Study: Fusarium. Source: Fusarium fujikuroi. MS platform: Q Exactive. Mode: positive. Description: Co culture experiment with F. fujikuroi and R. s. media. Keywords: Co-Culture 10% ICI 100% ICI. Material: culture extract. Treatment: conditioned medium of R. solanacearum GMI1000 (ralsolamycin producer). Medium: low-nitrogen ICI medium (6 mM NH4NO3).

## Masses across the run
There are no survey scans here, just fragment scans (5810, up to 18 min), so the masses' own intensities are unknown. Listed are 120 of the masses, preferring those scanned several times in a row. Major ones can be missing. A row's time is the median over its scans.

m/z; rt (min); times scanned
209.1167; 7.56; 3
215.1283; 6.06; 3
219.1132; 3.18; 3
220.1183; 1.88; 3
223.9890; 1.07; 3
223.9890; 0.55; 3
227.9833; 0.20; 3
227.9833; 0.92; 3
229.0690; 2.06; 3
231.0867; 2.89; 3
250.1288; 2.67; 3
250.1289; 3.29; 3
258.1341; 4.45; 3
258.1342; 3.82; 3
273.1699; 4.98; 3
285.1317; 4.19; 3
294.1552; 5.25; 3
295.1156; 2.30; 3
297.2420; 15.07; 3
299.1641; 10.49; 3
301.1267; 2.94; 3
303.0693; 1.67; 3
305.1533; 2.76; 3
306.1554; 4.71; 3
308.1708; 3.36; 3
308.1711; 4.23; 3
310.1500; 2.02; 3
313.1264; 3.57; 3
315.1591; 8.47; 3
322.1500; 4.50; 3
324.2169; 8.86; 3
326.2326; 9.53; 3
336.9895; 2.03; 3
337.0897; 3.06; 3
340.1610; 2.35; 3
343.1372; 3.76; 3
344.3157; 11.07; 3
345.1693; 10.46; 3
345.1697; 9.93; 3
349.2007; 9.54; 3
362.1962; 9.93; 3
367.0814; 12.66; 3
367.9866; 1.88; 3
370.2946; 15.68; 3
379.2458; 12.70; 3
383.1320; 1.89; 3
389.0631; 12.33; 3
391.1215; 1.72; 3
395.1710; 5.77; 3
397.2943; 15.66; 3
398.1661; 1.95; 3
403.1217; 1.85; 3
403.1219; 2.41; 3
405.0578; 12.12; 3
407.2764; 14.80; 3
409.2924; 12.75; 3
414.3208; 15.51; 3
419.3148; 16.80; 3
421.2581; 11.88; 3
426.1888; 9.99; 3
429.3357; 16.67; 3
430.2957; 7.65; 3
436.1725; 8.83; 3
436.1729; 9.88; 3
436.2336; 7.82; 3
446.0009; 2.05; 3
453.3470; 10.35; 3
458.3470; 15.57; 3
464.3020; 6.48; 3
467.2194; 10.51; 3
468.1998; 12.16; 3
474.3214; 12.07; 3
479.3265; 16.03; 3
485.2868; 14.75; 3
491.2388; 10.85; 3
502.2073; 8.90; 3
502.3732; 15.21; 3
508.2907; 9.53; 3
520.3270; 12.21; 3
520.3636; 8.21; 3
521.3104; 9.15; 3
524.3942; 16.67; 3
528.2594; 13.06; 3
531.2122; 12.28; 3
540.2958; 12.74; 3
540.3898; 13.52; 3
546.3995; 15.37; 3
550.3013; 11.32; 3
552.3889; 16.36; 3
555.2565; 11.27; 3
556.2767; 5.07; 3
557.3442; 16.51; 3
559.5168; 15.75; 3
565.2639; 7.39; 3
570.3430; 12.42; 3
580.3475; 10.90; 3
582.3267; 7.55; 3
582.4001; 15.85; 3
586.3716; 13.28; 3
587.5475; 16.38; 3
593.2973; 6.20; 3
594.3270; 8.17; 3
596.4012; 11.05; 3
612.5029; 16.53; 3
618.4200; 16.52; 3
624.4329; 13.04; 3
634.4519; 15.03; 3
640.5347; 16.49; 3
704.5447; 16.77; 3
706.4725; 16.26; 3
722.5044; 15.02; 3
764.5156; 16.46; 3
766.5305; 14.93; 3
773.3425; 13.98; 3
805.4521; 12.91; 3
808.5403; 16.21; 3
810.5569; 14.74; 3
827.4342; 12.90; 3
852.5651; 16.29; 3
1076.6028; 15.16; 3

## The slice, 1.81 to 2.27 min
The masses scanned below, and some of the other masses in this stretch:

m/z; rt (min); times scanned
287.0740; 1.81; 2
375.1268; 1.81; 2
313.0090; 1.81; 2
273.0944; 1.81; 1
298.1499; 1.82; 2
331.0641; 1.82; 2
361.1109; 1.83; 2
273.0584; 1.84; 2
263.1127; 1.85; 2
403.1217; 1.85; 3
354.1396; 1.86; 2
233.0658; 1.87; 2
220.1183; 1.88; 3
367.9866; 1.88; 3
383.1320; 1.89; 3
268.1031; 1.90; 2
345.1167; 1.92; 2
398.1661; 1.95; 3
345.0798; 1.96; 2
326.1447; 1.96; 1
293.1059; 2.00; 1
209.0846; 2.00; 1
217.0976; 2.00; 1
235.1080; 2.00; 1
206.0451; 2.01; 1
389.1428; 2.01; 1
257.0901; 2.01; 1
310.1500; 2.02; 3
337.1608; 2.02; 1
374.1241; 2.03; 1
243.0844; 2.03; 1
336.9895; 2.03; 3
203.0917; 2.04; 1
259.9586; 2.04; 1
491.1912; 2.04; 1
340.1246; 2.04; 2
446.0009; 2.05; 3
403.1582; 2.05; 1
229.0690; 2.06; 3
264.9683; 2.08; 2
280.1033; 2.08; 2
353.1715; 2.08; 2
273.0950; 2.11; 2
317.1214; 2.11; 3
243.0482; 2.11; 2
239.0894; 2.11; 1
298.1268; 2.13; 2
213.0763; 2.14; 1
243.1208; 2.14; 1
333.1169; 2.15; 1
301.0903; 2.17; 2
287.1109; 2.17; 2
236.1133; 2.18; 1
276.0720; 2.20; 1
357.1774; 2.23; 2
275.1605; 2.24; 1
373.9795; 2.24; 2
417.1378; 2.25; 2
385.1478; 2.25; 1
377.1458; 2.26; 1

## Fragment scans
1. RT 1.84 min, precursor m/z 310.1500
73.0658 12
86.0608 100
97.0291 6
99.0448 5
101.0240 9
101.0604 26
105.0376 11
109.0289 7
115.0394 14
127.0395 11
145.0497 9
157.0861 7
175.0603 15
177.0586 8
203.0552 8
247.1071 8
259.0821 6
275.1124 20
Ion formula probably C12H24NO8+. A better scan would help confirm this. Estimated probability 0.73.
Annotated peaks: 73.0658 C4H9O+; 97.0291 C5H5O2+; 99.0448 C5H7O2+; 101.0240 C4H5O3+; 101.0604 C5H9O2+; 109.0289 C6H5O2+; 115.0394 C5H7O3+ (C7H17NO5 lost); 127.0395 C6H7O3+; 145.0497 C6H9O4+ (C6H15NO4 lost); 157.0861 C8H13O3+ (C4H11NO5 lost); 175.0603 C7H11O5+ (C5H13NO3 lost); 275.1124 C12H19O7+ (H2O + NH3 lost)

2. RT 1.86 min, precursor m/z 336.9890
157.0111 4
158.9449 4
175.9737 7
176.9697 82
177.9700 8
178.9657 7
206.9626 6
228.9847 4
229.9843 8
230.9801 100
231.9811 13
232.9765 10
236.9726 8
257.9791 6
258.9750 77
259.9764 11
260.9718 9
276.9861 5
Likely inorganic or metal-containing ion. Estimated probability 0.80.

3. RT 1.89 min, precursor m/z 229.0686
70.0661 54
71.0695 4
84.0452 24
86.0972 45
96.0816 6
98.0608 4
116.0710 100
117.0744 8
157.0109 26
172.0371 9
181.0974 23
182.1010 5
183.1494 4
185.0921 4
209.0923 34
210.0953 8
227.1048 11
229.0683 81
Low-mass fragments fit 84.0452 C4H6NO+, 70.0661 C4H8N+.

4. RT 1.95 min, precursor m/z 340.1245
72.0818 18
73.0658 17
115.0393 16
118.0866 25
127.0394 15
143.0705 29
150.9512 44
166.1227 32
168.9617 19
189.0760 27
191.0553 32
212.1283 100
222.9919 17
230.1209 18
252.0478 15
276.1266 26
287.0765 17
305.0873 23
Ion formula probably C12H22NO10+. A better scan would help confirm this. Estimated probability 0.85.
Annotated peaks: 73.0658 C4H9O+; 115.0393 C5H7O3+; 127.0394 C6H7O3+; 143.0705 C7H11O3+ (C5H11NO7 lost); 166.1227 C10H16NO+ (C2H6O9 lost); 189.0760 C8H13O5+ (C4H9NO5 lost); 191.0553 C7H11O6+ (C5H11NO4 lost); 287.0765 C12H15O8+ (2 H2O + NH3 lost); 305.0873 C12H17O9+ (H2O + NH3 lost)

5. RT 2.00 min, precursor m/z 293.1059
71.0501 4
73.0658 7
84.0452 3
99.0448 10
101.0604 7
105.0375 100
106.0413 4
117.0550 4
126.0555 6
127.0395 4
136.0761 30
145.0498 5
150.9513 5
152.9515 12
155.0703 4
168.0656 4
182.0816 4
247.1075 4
Low-mass fragments fit 126.0555 C6H8NO2+, 101.0604 C5H9O2+, 99.0448 C5H7O2+, 73.0658 C4H9O+.

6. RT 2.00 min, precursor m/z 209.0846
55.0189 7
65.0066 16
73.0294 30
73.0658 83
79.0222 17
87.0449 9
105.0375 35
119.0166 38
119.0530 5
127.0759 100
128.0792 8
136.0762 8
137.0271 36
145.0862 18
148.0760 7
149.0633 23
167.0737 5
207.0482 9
Ion formula probably C8H17O4S+. Estimated probability 0.51.
Annotated peaks: 55.0189 C3H3O+; 65.0066 CH5OS+ (C7H12O3 lost); 73.0294 C3H5O2+ (C5H12O2S lost); 73.0658 C4H9O+ (C4H8O3S lost); 79.0222 C2H7OS+ (C6H10O3 lost); 87.0449 C4H7O2+ (C4H10O2S lost); 105.0375 C4H9OS+ (C4H8O3 lost); 119.0166 C4H7O2S+ (C4H10O2 lost); 119.0530 C5H11OS+ (C3H6O3 lost); 127.0759 C7H11O2+; 137.0271 C4H9O3S+ (C4H8O lost); 145.0862 C7H13O3+ (CH4OS lost); 149.0633 C6H13O2S+ (C2H4O2 lost); 167.0737 C6H15O3S+ (C2H2O lost)

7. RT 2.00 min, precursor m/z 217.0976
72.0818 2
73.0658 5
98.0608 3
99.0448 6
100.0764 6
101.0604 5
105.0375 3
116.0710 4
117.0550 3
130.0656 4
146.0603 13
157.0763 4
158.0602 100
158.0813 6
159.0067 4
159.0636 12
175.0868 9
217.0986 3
The ion is C12H13N2O2+. Estimated probability 1.00.
Chance of each structure: Bacilsubteramide A, CC(=O)NCCC1(O)C(=O)Nc2ccccc21 as [M+H-H2O]+: 0.17; CC(=O)NCC=C1C(=O)Nc2ccccc21 as [M+H]+ (in silico): 0.03; not listed: 0.80
Annotated peaks: 73.0658 C4H9O+ (C8H4N2O lost); 99.0448 C5H7O2+ (C7H6N2 lost); 101.0604 C5H9O2+ (C7H4N2 lost); 146.0603 C9H8NO+ (C3H5NO lost); 158.0602 C10H8NO+ (C2H5NO lost); 175.0868 C10H11N2O+ (C2H2O lost); 217.0986 precursor

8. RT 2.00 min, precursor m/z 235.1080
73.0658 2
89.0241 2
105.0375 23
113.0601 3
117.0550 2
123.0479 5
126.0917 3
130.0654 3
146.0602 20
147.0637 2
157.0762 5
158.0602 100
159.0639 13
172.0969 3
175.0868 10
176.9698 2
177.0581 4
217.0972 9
Tentatively Bacilsubteramide A, CC(=O)NCCC1(O)C(=O)Nc2ccccc21 (C12H14N2O3, [M+H]+). Estimated probability 0.69.
Chance of each structure for C12H14N2O3 [M+H]+: Bacilsubteramide A, CC(=O)NCCC1(O)C(=O)Nc2ccccc21: 0.69; not listed: 0.31
Annotated peaks: 146.0602 C9H8NO+ (C3H7NO2 lost); 157.0762 C10H9N2+ (C2H6O3 lost); 158.0602 C10H8NO+ (C2H7NO2 lost); 175.0868 C10H11N2O+ (C2H4O2 lost); 217.0972 C12H13N2O2+ (H2O lost)

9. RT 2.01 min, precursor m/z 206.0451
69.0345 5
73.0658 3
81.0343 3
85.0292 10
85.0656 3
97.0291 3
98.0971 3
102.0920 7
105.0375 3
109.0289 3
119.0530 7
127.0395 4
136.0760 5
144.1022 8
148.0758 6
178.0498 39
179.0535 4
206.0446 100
Formula candidates: C10H8NO4+ 0.60. Top candidate: [M+H]+ of C10H7NO4. Assuming C10H8NO4+: assigned product ions: 178.0498 C9H8NO3+, 109.0289 C6H5O2+, 97.0291 C5H5O2+, 85.0292 C4H5O2+, 81.0343 C5H5O+, 69.0345 C4H5O+. Neutral losses: CO to 178.0498.

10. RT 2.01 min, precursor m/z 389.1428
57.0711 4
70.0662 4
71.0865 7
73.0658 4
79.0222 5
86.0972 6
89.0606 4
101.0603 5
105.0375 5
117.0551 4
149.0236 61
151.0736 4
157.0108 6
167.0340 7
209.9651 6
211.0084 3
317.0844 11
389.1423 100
Low-mass fragments fit 117.0551 C5H9O3+, 101.0603 C5H9O2+, 89.0606 C4H9O2+, 86.0972 C5H12N+, 73.0658 C4H9O+, 71.0865 C5H11+, 70.0662 C4H8N+.

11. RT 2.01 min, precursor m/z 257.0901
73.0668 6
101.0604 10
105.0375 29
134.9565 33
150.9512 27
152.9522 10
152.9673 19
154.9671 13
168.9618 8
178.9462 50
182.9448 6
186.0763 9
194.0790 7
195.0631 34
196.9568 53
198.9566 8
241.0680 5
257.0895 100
Appears at about the same time as scan 8, and together they fit one molecule, C12H14N2O3, as [M+H]+ there and [M+Na]+ here. The ion is then C12H14N2NaO3+.

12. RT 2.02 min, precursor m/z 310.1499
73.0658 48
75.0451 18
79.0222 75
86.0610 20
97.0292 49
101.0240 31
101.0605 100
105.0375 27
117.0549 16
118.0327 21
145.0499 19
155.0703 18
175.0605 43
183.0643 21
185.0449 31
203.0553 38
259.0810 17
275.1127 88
Ion C12H24NO8+, likely [M+NH4]+ of C12H20O8; structure open. Estimated probability 0.76.
Annotated peaks: 73.0658 C4H9O+; 75.0451 C3H7O2+; 97.0292 C5H5O2+; 101.0240 C4H5O3+; 101.0605 C5H9O2+; 117.0549 C5H9O3+ (C7H15NO5 lost); 145.0499 C6H9O4+ (C6H15NO4 lost); 155.0703 C8H11O3+; 175.0605 C7H11O5+ (C5H13NO3 lost); 275.1127 C12H19O7+ (H2O + NH3 lost)

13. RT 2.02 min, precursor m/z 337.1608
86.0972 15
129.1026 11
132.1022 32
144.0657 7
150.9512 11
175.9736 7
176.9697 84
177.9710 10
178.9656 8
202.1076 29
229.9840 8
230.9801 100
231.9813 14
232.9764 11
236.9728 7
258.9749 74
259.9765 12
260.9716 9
Low-mass fragments fit 144.0657 C6H10NO3+, 86.0972 C5H12N+.

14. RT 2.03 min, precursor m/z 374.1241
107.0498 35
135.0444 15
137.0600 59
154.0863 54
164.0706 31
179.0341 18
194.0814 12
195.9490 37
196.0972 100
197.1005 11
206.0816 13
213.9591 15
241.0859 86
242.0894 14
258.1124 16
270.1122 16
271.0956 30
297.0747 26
Low-mass fragments fit 107.0498 C7H7O+.

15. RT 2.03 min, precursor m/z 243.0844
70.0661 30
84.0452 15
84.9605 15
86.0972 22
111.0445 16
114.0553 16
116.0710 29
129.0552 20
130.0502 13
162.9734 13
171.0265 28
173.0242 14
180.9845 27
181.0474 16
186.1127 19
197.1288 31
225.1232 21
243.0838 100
Low-mass fragments fit 129.0552 C6H9O3+, 114.0553 C5H8NO2+, 84.0452 C4H6NO+, 70.0661 C4H8N+.

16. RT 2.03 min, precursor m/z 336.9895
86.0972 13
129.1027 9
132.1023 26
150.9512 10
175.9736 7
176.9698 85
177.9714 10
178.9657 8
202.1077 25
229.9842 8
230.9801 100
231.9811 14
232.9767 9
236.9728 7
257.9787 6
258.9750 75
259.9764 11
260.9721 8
Likely inorganic or metal-containing ion. Estimated probability 0.80.

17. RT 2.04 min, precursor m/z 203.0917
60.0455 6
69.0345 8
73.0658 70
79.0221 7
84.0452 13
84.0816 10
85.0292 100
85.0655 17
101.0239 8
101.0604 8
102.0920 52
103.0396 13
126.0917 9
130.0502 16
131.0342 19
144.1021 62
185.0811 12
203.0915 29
Neutral losses: H2O to 185.0811. Low-mass fragments fit 130.0502 C5H8NO3+, 103.0396 C4H7O3+, 101.0604 C5H9O2+, 101.0239 C4H5O3+, 85.0655 C5H9O+, 85.0292 C4H5O2+, 84.0816 C5H10N+, 84.0452 C4H6NO+, 73.0658 C4H9O+, 69.0345 C4H5O+, 60.0455 C2H6NO+.

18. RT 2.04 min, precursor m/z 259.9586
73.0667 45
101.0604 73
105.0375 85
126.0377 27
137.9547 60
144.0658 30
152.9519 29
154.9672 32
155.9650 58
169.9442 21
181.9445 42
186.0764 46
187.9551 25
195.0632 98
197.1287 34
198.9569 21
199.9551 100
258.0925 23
Unassigned.

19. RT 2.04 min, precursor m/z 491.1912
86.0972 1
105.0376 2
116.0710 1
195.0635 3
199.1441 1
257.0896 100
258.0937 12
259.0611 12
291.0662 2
Elutes with scan 8, and the two masses fit one molecule, C12H14N2O3, as [M+H]+ there and [2M+Na]+ here. The ion is then C24H28N4NaO6+.

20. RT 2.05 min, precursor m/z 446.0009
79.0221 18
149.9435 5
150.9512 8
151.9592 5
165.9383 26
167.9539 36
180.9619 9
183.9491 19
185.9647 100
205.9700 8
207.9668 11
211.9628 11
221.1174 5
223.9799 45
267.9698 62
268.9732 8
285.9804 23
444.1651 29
Likely inorganic or metal-containing ion. Estimated probability 0.80.

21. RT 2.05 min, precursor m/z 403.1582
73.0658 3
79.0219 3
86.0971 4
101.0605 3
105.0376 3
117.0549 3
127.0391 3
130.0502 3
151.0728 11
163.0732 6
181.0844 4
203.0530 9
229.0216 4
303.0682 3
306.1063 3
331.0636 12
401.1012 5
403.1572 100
Low-mass fragments fit 130.0502 C5H8NO3+, 117.0549 C5H9O3+, 101.0605 C5H9O2+, 86.0971 C5H12N+, 73.0658 C4H9O+.

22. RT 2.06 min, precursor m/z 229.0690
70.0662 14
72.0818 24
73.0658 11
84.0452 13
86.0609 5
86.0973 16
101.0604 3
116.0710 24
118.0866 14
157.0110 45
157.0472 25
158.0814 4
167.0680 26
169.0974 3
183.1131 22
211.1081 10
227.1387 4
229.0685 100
Low-mass fragments fit 101.0604 C5H9O2+, 86.0609 C4H8NO+, 84.0452 C4H6NO+, 73.0658 C4H9O+, 70.0662 C4H8N+.

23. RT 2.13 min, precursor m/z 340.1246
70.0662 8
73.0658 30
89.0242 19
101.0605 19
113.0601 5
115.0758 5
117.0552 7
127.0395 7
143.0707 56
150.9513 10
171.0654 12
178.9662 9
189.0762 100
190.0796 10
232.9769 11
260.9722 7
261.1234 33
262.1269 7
Low-mass fragments fit 127.0395 C6H7O3+, 117.0552 C5H9O3+, 115.0758 C6H11O2+, 101.0605 C5H9O2+, 89.0242 C3H5O3+, 73.0658 C4H9O+, 70.0662 C4H8N+.

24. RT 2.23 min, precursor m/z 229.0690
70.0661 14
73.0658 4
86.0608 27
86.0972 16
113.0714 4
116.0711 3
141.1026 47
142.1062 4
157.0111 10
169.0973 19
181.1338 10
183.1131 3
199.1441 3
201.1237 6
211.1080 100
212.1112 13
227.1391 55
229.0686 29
Low-mass fragments fit 86.0608 C4H8NO+, 70.0661 C4H8N+.

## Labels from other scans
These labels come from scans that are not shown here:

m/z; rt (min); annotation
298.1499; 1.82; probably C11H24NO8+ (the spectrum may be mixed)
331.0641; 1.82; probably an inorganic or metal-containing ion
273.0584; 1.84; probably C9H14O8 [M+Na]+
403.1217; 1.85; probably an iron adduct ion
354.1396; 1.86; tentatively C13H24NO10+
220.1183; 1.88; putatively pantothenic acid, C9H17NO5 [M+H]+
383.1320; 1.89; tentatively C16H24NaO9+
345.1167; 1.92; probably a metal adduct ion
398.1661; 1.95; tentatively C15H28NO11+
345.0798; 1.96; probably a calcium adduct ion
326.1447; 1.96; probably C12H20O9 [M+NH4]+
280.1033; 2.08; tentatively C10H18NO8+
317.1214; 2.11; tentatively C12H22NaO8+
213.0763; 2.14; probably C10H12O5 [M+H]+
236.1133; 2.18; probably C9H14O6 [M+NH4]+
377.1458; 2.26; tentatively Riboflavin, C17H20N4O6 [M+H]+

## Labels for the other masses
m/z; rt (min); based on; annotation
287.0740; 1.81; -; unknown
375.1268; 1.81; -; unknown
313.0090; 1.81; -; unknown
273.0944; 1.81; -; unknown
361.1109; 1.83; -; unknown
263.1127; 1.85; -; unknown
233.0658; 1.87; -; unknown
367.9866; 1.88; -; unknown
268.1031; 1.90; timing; probably [M+NH4]+ of the molecule that gives 273.0584 (C9H14O8)
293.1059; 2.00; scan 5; unknown
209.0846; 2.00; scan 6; tentatively C8H17O4S+
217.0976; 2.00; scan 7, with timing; probably [M+H-H2O]+ of the molecule that gives 235.1080 (tentatively Bacilsubteramide A)
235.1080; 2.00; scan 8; tentatively Bacilsubteramide A, C12H14N2O3 [M+H]+
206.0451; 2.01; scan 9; unknown
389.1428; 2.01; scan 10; unknown
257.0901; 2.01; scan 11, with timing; probably [M+Na]+ of the molecule that gives 235.1080 (tentatively Bacilsubteramide A)
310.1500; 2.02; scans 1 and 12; probably C12H20O8 [M+NH4]+
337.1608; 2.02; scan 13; unknown
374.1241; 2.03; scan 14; unknown
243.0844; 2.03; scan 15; unknown
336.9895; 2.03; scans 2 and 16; probably an inorganic or metal-containing ion
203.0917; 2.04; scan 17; unknown
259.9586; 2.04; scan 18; unknown
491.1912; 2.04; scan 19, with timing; probably [2M+Na]+ of the molecule that gives 235.1080 (tentatively Bacilsubteramide A)
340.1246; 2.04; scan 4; tentatively C12H22NO10+
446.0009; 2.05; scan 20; probably an inorganic or metal-containing ion
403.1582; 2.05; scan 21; unknown
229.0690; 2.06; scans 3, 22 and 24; unknown
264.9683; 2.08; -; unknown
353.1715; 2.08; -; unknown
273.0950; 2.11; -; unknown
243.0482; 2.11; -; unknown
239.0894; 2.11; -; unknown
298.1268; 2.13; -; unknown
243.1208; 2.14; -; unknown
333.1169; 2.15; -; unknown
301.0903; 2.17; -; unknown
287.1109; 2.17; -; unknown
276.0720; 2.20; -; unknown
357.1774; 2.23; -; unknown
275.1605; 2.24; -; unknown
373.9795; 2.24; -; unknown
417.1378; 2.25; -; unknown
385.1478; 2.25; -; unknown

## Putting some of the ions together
- At 1.84 min, 2 masses probably come from one molecule, C9H14O8: 273.0584 [M+Na]+ and 268.1031 [M+NH4]+.
- At 2.00 min, 4 masses probably come from one molecule, tentatively Bacilsubteramide A (C12H14N2O3): 235.1080 [M+H]+, 257.0901 [M+Na]+, 217.0976 [M+H-H2O]+ and 491.1912 [2M+Na]+.